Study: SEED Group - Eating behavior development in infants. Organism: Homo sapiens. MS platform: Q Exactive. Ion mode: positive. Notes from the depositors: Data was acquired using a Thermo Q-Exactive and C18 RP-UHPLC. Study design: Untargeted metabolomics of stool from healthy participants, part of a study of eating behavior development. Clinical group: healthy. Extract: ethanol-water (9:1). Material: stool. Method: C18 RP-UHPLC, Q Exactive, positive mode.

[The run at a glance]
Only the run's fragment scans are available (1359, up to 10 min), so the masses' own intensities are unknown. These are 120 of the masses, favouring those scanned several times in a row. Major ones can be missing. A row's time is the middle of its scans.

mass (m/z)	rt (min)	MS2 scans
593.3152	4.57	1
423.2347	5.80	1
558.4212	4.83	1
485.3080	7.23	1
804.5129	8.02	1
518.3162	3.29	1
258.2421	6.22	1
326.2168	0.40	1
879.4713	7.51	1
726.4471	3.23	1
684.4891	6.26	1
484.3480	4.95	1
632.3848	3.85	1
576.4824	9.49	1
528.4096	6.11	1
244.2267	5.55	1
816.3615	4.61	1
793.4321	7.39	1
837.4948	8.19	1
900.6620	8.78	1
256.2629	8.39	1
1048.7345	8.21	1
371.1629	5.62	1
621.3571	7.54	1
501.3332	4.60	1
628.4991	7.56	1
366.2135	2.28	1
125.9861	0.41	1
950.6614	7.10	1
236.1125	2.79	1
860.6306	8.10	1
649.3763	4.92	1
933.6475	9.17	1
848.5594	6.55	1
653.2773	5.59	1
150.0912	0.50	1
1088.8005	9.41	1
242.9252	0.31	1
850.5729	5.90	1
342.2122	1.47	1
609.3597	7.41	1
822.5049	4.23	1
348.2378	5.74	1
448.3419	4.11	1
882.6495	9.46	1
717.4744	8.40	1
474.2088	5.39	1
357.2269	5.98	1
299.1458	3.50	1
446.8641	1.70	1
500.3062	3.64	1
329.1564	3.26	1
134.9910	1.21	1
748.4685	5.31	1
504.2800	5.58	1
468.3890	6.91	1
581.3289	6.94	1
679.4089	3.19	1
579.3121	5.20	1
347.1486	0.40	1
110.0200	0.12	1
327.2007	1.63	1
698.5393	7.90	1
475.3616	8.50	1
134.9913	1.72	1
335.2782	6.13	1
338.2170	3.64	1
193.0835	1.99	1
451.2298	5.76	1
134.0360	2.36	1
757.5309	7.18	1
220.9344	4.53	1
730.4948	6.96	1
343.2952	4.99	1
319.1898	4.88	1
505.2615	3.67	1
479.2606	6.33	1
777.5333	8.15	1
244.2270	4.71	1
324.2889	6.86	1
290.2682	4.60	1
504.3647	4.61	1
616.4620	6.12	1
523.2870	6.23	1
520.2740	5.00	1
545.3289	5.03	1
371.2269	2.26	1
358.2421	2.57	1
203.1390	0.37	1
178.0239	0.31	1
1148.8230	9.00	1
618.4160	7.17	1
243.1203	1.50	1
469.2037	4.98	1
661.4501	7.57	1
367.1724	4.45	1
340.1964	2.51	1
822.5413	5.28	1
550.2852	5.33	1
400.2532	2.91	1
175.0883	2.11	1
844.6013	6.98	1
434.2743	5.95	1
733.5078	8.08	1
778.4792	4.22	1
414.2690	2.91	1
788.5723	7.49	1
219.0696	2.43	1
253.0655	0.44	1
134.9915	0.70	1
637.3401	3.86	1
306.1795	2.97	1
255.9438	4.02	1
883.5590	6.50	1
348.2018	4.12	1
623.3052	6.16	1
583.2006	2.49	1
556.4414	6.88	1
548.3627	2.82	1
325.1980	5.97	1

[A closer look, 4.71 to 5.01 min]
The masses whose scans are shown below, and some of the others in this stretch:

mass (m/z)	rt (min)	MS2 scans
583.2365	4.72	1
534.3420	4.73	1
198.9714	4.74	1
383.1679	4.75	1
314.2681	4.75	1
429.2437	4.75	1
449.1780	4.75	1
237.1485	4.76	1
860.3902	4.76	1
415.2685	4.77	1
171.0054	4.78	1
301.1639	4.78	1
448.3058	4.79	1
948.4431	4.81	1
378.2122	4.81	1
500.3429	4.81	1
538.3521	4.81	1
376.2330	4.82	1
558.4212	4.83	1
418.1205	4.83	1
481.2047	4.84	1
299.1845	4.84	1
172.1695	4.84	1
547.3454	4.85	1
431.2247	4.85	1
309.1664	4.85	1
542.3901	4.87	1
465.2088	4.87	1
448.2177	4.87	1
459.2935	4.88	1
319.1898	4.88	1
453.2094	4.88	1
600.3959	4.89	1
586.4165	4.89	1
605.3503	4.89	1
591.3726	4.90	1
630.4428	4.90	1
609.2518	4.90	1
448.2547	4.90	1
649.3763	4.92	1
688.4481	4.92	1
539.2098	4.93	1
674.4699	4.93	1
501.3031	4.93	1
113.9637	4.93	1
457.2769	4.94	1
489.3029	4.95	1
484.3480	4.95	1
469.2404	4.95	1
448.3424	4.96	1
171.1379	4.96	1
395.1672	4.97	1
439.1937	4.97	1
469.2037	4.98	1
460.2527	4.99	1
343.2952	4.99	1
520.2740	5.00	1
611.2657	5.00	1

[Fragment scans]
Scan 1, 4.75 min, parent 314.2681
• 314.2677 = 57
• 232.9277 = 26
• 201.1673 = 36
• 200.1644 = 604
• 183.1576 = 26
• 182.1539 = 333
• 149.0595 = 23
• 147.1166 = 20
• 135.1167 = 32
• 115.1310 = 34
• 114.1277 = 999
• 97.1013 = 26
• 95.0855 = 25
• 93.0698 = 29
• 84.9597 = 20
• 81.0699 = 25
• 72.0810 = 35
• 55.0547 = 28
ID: The ion is C18H36NO3+. (p = 0.99).
Peak formulas, by exact mass: 314.2677 = precursor; 200.1644 = C11H22NO2+; 182.1539 = C11H20NO+; 114.1277 = C7H16N+

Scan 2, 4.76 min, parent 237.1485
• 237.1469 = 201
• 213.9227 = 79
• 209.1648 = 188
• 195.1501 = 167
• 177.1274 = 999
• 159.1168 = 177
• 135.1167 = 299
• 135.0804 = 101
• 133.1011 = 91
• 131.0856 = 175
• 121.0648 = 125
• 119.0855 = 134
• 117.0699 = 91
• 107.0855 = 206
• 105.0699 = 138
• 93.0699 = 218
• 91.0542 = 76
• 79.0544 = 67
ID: Likely formula C14H20O3 ([M+H]+, ion C14H21O3+). (p = 0.81).
Peak formulas, by exact mass: 237.1469 = precursor; 177.1274 = C12H17O+; 159.1168 = C12H15+; 135.1167 = C10H15+; 135.0804 = C9H11O+; 131.0856 = C10H11+; 121.0648 = C8H9O+; 119.0855 = C9H11+; 117.0699 = C9H9+; 107.0855 = C8H11+; 105.0699 = C8H9+; 93.0699 = C7H9+; 91.0542 = C7H7+; 79.0544 = C6H7+

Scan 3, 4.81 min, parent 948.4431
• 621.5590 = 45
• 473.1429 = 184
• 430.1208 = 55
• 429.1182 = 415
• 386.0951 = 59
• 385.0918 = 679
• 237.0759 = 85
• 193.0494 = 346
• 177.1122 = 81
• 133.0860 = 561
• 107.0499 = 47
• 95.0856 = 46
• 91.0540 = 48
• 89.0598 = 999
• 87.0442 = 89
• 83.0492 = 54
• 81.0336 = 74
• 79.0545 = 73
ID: Likely formula C44H66O21 ([M+NH4]+, ion C44H70NO21+). A better scan would help confirm this. (p = 0.72).
Peak formulas, by exact mass: 473.1429 = C24H25O10+; 429.1182 = C22H21O9+; 385.0918 = C20H17O8+; 237.0759 = C12H13O5+; 193.0494 = C10H9O4+; 177.1122 = C8H17O4+; 107.0499 = C7H7O+; 95.0856 = C7H11+; 91.0540 = C7H7+; 89.0598 = C4H9O2+; 87.0442 = C4H7O2+; 83.0492 = C5H7O+; 81.0336 = C5H5O+; 79.0545 = C6H7+

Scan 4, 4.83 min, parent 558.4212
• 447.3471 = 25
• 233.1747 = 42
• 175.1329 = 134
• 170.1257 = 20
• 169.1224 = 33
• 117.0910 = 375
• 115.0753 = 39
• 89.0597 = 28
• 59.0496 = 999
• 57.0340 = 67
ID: PPG (9), CC(O)COC(C)COC(C)COC(C)COC(C)COC(C)COC(C)COC(C)COC(C)CO; C27H56O10, [M+NH4]+. No standard was run. (p = 0.97). Class: Organooxygen compounds.
Peak formulas, by exact mass: 233.1747 = C12H25O4+; 175.1329 = C9H19O3+; 117.0910 = C6H13O2+; 59.0496 = C3H7O+; 57.0340 = C3H5O+
Possible structures for C27H56O10 [M+NH4]+ (probability): PPG (9), CC(O)COC(C)COC(C)COC(C)COC(C)COC(C)COC(C)COC(C)COC(C)CO 0.97; not listed 0.03

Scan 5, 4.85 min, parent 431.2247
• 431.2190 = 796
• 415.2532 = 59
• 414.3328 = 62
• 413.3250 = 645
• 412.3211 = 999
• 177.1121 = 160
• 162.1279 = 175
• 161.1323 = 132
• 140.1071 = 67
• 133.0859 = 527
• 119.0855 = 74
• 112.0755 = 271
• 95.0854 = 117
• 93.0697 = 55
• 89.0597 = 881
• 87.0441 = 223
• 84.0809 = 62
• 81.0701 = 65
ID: Small ions: 162.1279 C11H16N+, 161.1323 C12H17+, 140.1071 C8H14NO+, 119.0855 C9H11+, 95.0854 C7H11+, 93.0697 C7H9+, 89.0597 C4H9O2+, 87.0441 C4H7O2+, 84.0809 C5H10N+, 81.0701 C6H9+. No formula scored well. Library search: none.

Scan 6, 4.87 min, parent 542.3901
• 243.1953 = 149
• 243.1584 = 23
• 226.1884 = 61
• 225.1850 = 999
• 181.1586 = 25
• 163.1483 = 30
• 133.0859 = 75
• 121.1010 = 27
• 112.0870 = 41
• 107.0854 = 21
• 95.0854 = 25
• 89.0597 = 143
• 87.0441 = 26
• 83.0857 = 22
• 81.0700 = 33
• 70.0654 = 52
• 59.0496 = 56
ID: Likely formula C26H52O10 ([M+NH4]+, ion C26H56NO10+). (p = 0.87).
Peak formulas, by exact mass: 243.1953 = C14H27O3+; 225.1850 = C14H25O2+; 89.0597 = C4H9O2+; 59.0496 = C3H7O+

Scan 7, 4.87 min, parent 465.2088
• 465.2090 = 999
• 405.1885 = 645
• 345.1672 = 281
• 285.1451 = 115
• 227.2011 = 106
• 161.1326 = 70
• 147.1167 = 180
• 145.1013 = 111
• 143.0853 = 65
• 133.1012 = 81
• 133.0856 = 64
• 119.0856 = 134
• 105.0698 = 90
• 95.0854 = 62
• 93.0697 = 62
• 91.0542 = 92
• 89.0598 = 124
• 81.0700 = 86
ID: Likely formula C22H34O9 ([M+Na]+, ion C22H34NaO9+). (p = 0.96).
Peak formulas, by exact mass: 465.2090 = precursor; 405.1885 = C20H30NaO7+; 345.1672 = C18H26NaO5+; 285.1451 = C16H22NaO3+; 227.2011 = C14H27O2+; 161.1326 = C12H17+; 147.1167 = C11H15+; 145.1013 = C11H13+; 143.0853 = C11H11+; 119.0856 = C9H11+; 105.0698 = C8H9+; 95.0854 = C7H11+; 93.0697 = C7H9+; 91.0542 = C7H7+; 89.0598 = C4H9O2+; 81.0700 = C6H9+

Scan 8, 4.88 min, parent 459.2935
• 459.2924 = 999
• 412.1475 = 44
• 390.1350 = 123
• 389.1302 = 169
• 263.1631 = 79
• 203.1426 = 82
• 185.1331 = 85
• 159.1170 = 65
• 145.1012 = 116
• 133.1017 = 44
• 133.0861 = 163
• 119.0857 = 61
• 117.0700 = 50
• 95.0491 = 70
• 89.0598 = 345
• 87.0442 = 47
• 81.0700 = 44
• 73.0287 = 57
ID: Small ions: 159.1170 C12H15+, 145.1012 C11H13+, 119.0857 C9H11+, 117.0700 C9H9+, 89.0598 C4H9O2+, 87.0442 C4H7O2+, 81.0700 C6H9+, 73.0287 C3H5O2+. No formula scored well. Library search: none.

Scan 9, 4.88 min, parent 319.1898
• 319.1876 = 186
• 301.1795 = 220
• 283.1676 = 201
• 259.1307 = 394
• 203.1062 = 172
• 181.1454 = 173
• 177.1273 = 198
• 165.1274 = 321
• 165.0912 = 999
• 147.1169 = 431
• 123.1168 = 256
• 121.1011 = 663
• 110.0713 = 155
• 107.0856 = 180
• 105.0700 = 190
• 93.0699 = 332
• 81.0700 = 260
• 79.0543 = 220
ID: The ion is C19H27O4+. (p = 0.98).
Peak formulas, by exact mass: 319.1876 = precursor; 301.1795 = C19H25O3+; 283.1676 = C19H23O2+; 203.1062 = C13H15O2+; 177.1273 = C12H17O+; 165.1274 = C11H17O+; 165.0912 = C10H13O2+; 147.1169 = C11H15+; 123.1168 = C9H15+; 121.1011 = C9H13+; 107.0856 = C8H11+; 105.0700 = C8H9+; 93.0699 = C7H9+; 81.0700 = C6H9+; 79.0543 = C6H7+

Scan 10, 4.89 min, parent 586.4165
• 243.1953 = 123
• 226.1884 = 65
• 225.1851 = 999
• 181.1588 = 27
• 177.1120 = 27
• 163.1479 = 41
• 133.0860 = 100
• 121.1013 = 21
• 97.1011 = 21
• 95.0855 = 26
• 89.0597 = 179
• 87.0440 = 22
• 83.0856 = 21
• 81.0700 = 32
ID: Likely formula C28H56O11 ([M+NH4]+, ion C28H60NO11+). (p = 0.99).
Peak formulas, by exact mass: 243.1953 = C14H27O3+; 225.1851 = C14H25O2+; 163.1479 = C12H19+; 89.0597 = C4H9O2+

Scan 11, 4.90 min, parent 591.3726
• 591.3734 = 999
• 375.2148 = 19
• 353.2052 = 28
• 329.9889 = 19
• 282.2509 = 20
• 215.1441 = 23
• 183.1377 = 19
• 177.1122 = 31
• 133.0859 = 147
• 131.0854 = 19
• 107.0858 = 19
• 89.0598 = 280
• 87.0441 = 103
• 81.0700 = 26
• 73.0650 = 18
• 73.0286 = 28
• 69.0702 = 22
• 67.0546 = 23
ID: Elutes with scan 10, and together they fit one molecule, C28H56O11, as [M+NH4]+ there and [M+Na]+ here. That would make the ion C28H56NaO11+.
Peak formulas, by exact mass: 591.3734 = precursor; 215.1441 = C15H19O+; 183.1377 = C11H19O2+; 177.1122 = C8H17O4+; 131.0854 = C10H11+; 107.0858 = C8H11+; 89.0598 = C4H9O2+; 87.0441 = C4H7O2+; 81.0700 = C6H9+; 73.0650 = C4H9O+; 73.0286 = C3H5O2+; 69.0702 = C5H9+; 67.0546 = C5H7+

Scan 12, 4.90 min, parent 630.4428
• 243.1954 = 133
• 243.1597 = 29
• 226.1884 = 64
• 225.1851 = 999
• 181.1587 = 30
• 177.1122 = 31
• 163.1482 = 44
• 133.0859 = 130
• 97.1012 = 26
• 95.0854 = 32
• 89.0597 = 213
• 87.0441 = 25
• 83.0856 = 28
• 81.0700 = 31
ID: Likely formula C30H60O12 ([M+NH4]+, ion C30H64NO12+). (p = 0.96). Class: Fatty Acyls.
Peak formulas, by exact mass: 243.1954 = C14H27O3+; 225.1851 = C14H25O2+; 163.1482 = C12H19+; 89.0597 = C4H9O2+

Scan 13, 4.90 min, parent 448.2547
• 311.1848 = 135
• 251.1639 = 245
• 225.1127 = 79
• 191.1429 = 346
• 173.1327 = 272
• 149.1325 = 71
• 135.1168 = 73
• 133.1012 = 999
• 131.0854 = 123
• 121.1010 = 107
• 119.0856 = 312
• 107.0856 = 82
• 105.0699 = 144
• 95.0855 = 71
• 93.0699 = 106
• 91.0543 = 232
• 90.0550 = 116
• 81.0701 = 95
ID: The ion is C21H38NO9+. (p = 0.97).
Peak formulas, by exact mass: 311.1848 = C17H27O5+; 251.1639 = C15H23O3+; 225.1127 = C12H17O4+; 191.1429 = C13H19O+; 173.1327 = C13H17+; 149.1325 = C11H17+; 135.1168 = C10H15+; 131.0854 = C10H11+; 121.1010 = C9H13+; 119.0856 = C9H11+; 107.0856 = C8H11+; 105.0699 = C8H9+; 95.0855 = C7H11+; 93.0699 = C7H9+; 91.0543 = C7H7+; 81.0701 = C6H9+

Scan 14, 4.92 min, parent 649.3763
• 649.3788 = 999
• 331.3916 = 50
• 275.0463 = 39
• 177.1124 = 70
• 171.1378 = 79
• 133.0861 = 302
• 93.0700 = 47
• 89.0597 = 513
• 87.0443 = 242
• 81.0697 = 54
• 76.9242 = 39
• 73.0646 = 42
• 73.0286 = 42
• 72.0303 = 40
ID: Likely formula C30H58O13 ([M+Na]+, ion C30H58NaO13+). Another ion of the same compound would help confirm this. (p = 0.81).
Peak formulas, by exact mass: 649.3788 = precursor; 177.1124 = C8H17O4+; 171.1378 = C10H19O2+; 93.0700 = C7H9+; 89.0597 = C4H9O2+; 87.0443 = C4H7O2+; 81.0697 = C6H9+; 73.0646 = C4H9O+; 73.0286 = C3H5O2+

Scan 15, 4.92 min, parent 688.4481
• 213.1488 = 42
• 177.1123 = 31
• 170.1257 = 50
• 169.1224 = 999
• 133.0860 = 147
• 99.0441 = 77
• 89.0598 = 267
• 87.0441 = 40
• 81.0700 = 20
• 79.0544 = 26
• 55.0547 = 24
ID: Ion formula probably C32H66NO14+. (p = 0.72).
Peak formulas, by exact mass: 213.1488 = C12H21O3+; 169.1224 = C10H17O2+; 99.0441 = C5H7O2+; 89.0598 = C4H9O2+

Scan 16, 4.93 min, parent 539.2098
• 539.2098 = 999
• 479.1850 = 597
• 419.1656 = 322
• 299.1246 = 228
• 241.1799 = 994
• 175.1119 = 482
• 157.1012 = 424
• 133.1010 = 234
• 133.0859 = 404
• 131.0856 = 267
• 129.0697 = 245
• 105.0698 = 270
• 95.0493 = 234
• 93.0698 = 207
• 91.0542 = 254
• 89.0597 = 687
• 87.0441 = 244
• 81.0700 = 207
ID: Small ions: 157.1012 C12H13+, 131.0856 C10H11+, 129.0697 C10H9+, 105.0698 C8H9+, 93.0698 C7H9+, 91.0542 C7H7+, 89.0597 C4H9O2+, 87.0441 C4H7O2+, 81.0700 C6H9+. Formula candidates: C21H35N2O14+ 0.15. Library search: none.

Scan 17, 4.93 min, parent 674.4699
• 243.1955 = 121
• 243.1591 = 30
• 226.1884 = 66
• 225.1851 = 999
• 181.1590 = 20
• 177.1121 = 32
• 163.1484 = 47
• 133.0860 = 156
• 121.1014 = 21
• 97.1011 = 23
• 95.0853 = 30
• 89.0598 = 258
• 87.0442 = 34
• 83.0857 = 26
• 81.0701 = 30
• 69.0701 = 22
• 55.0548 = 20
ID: Likely formula C32H64O13 ([M+NH4]+, ion C32H68NO13+). (p = 0.98). Class: Fatty Acyls.
Peak formulas, by exact mass: 243.1955 = C14H27O3+; 225.1851 = C14H25O2+; 163.1484 = C12H19+; 89.0598 = C4H9O2+
Possible structures for C32H64O13 [M+NH4]+ (probability): O=C(CCCCCCCCCCCO)OCCOCCOCCOCCOCCOCCOCCOCCOCCOCCO (in silico) 0.12; O=C(O)CCCCCCCCCCCOCCOCCOCCOCCOCCOCCOCCOCCOCCOCCO (in silico) 0.03; not listed 0.85

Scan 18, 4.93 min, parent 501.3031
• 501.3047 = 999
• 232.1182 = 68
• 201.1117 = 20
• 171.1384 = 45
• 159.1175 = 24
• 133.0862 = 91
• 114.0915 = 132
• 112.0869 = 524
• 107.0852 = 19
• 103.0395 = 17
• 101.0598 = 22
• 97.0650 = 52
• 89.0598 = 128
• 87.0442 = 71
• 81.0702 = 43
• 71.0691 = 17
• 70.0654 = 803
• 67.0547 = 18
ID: Ion formula probably C22H41N6O7+. This spectrum alone may not be enough to confirm it. (p = 0.54).
Peak formulas, by exact mass: 501.3047 = precursor; 171.1384 = C10H19O2+; 112.0869 = C5H10N3+; 97.0650 = C6H9O+; 89.0598 = C4H9O2+; 87.0442 = C4H7O2+; 81.0702 = C6H9+; 70.0654 = C4H8N+

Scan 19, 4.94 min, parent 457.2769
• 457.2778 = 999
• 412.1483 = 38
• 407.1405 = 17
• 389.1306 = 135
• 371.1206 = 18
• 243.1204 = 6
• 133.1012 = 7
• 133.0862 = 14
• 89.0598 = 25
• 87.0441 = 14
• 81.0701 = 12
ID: Ion formula probably C22H42NaO8+. Another ion of the same compound would help confirm this.

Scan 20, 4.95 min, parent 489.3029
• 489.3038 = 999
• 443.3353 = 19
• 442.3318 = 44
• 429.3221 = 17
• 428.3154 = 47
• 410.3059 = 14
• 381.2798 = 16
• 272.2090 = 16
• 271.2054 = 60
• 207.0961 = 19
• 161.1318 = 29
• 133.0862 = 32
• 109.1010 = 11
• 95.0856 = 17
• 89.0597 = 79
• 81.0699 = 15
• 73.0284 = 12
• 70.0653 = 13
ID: Small ions: 161.1318 C12H17+, 109.1010 C8H13+, 95.0856 C7H11+, 89.0597 C4H9O2+, 81.0699 C6H9+, 73.0284 C3H5O2+, 70.0653 C4H8N+. No formula scored well. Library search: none.

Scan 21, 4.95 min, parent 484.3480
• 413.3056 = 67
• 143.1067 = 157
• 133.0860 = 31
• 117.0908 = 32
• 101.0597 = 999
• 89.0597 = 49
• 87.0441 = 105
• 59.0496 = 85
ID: Formula candidates: C23H50NO9+ 0.62. The first would be C23H46O9 as [M+NH4]+. Assuming C23H50NO9+: fragment formulas: 143.1067 C8H15O2+, 101.0597 C5H9O2+, 89.0597 C4H9O2+, 87.0441 C4H7O2+, 59.0496 C3H7O+. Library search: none.

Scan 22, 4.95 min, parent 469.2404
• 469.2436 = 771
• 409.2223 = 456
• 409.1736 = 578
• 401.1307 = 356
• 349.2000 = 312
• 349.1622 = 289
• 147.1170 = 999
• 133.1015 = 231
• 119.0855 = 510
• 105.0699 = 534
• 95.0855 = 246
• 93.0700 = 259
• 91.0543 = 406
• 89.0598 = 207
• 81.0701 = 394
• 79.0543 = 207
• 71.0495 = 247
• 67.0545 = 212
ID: Ion formula probably C22H38NaO9+. This spectrum alone may not be enough to confirm it. (p = 0.57).
Peak formulas, by exact mass: 469.2436 = precursor; 409.2223 = C22H33O7+; 147.1170 = C11H15+; 119.0855 = C9H11+; 105.0699 = C8H9+; 95.0855 = C7H11+; 93.0700 = C7H9+; 91.0543 = C7H7+; 89.0598 = C4H9O2+; 81.0701 = C6H9+; 79.0543 = C6H7+; 71.0495 = C4H7O+; 67.0545 = C5H7+

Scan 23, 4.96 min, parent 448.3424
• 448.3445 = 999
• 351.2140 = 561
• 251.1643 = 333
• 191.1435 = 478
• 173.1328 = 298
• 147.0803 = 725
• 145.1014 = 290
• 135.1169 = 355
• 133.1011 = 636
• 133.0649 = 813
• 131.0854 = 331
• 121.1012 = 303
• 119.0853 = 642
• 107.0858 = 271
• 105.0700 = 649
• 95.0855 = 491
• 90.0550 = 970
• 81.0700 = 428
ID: The ion is C27H46NO4+. (p = 0.98).
Peak formulas, by exact mass: 448.3445 = precursor; 251.1643 = C15H23O3+; 191.1435 = C13H19O+; 173.1328 = C13H17+; 147.0803 = C10H11O+; 145.1014 = C11H13+; 135.1169 = C10H15+; 133.0649 = C9H9O+; 131.0854 = C10H11+; 121.1012 = C9H13+; 119.0853 = C9H11+; 107.0858 = C8H11+; 105.0700 = C8H9+; 95.0855 = C7H11+; 90.0550 = C3H8NO2+; 81.0700 = C6H9+

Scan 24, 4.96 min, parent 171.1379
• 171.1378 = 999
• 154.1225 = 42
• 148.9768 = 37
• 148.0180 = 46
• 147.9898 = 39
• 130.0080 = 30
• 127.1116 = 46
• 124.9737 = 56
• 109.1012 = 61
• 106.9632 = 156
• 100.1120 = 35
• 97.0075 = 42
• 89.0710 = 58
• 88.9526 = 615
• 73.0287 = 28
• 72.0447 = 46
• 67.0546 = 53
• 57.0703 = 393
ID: The ion is C10H19O2+.

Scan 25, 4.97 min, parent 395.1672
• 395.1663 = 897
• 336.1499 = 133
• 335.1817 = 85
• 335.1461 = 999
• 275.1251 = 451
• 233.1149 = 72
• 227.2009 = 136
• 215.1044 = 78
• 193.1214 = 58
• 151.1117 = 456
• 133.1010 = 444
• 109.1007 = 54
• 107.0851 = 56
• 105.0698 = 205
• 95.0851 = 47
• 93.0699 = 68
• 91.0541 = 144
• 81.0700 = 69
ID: Likely formula C18H28O8 ([M+Na]+, ion C18H28NaO8+). (p = 0.98). Class: Carboxylic acids and derivatives.
Peak formulas, by exact mass: 395.1663 = precursor; 335.1461 = C16H24NaO6+; 275.1251 = C14H20NaO4+; 233.1149 = C12H18NaO3+; 227.2009 = C14H27O2+; 215.1044 = C12H16NaO2+; 193.1214 = C12H17O2+; 151.1117 = C10H15O+; 109.1007 = C8H13+; 107.0851 = C8H11+; 105.0698 = C8H9+; 95.0851 = C7H11+; 93.0699 = C7H9+; 91.0541 = C7H7+; 81.0700 = C6H9+

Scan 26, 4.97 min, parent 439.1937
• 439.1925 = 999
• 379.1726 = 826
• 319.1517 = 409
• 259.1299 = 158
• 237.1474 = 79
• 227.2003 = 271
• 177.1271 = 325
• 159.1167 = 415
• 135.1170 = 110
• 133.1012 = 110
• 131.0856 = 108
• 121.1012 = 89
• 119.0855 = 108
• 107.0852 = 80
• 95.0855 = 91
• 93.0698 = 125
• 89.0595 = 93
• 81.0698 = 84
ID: Likely formula C20H32O9 ([M+Na]+, ion C20H32NaO9+). (p = 0.96).
Peak formulas, by exact mass: 439.1925 = precursor; 379.1726 = C18H28NaO7+; 319.1517 = C16H24NaO5+; 259.1299 = C14H20NaO3+; 227.2003 = C14H27O2+; 177.1271 = C12H17O+; 159.1167 = C12H15+; 135.1170 = C10H15+; 131.0856 = C10H11+; 121.1012 = C9H13+; 119.0855 = C9H11+; 107.0852 = C8H11+; 95.0855 = C7H11+; 93.0698 = C7H9+; 89.0595 = C4H9O2+; 81.0698 = C6H9+

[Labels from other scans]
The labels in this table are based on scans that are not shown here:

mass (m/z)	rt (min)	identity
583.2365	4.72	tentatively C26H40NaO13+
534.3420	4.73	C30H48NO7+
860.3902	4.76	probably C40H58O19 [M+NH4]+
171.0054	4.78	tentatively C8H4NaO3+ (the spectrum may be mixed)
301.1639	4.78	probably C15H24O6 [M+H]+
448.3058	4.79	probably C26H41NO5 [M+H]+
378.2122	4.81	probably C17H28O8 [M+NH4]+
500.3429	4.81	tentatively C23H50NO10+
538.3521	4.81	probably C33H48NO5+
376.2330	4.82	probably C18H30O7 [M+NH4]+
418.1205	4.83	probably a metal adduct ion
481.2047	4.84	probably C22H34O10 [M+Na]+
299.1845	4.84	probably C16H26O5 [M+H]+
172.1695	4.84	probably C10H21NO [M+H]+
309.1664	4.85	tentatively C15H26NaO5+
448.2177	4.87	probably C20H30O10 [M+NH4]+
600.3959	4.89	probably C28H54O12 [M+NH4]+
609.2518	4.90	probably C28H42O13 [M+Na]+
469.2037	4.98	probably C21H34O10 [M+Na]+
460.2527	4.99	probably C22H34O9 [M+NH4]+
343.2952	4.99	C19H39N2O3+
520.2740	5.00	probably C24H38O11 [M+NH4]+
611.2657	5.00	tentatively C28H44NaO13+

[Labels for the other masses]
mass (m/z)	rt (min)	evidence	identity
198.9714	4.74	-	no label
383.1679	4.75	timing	probably [M+Na]+ of the molecule that gives 378.2122 (C17H28O8)
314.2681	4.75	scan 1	C18H36NO3+
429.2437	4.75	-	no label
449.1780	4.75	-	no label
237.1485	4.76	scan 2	probably C14H20O3 [M+H]+
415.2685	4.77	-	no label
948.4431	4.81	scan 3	probably C44H66O21 [M+NH4]+
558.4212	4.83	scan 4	PPG (9), C27H56O10 [M+NH4]+, usually a lab contaminant
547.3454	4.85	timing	probably [M+Na]+ of the molecule that gives 542.3901 (C26H52O10)
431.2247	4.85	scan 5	no label
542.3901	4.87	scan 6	probably C26H52O10 [M+NH4]+
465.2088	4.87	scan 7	probably C22H34O9 [M+Na]+
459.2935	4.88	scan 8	no label
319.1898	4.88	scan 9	C19H27O4+
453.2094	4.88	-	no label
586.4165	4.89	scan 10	probably C28H56O11 [M+NH4]+
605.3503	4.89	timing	probably [M+Na]+ of the molecule that gives 600.3959 (C28H54O12)
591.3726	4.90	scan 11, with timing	probably [M+Na]+ of the molecule that gives 586.4165 (C28H56O11)
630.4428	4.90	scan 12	probably C30H60O12 [M+NH4]+
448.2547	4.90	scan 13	C21H38NO9+
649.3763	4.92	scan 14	probably C30H58O13 [M+Na]+
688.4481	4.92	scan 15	tentatively C32H66NO14+
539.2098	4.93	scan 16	no label
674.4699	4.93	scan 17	probably C32H64O13 [M+NH4]+
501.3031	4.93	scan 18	tentatively C22H41N6O7+
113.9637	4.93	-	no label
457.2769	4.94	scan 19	tentatively C22H42NaO8+, in a PEG-type series, so probably a contaminant
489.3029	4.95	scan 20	no label
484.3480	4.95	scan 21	no label
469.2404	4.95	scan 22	tentatively C22H38NaO9+
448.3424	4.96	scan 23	C27H46NO4+
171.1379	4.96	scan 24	probably C10H19O2+
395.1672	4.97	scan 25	probably C18H28O8 [M+Na]+
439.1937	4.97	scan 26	probably C20H32O9 [M+Na]+

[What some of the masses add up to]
- At 4.81 min, 2 masses probably come from one molecule, C17H28O8: 378.2122 [M+NH4]+ and 383.1679 [M+Na]+.
- At 4.87 min, 2 masses probably come from one molecule, C26H52O10: 542.3901 [M+NH4]+ and 547.3454 [M+Na]+.
- At 4.89 min, 2 masses probably come from one molecule, C28H54O12: 600.3959 [M+NH4]+ and 605.3503 [M+Na]+.
- At 4.89 min, 2 masses probably come from one molecule, C28H56O11: 586.4165 [M+NH4]+ and 591.3726 [M+Na]+.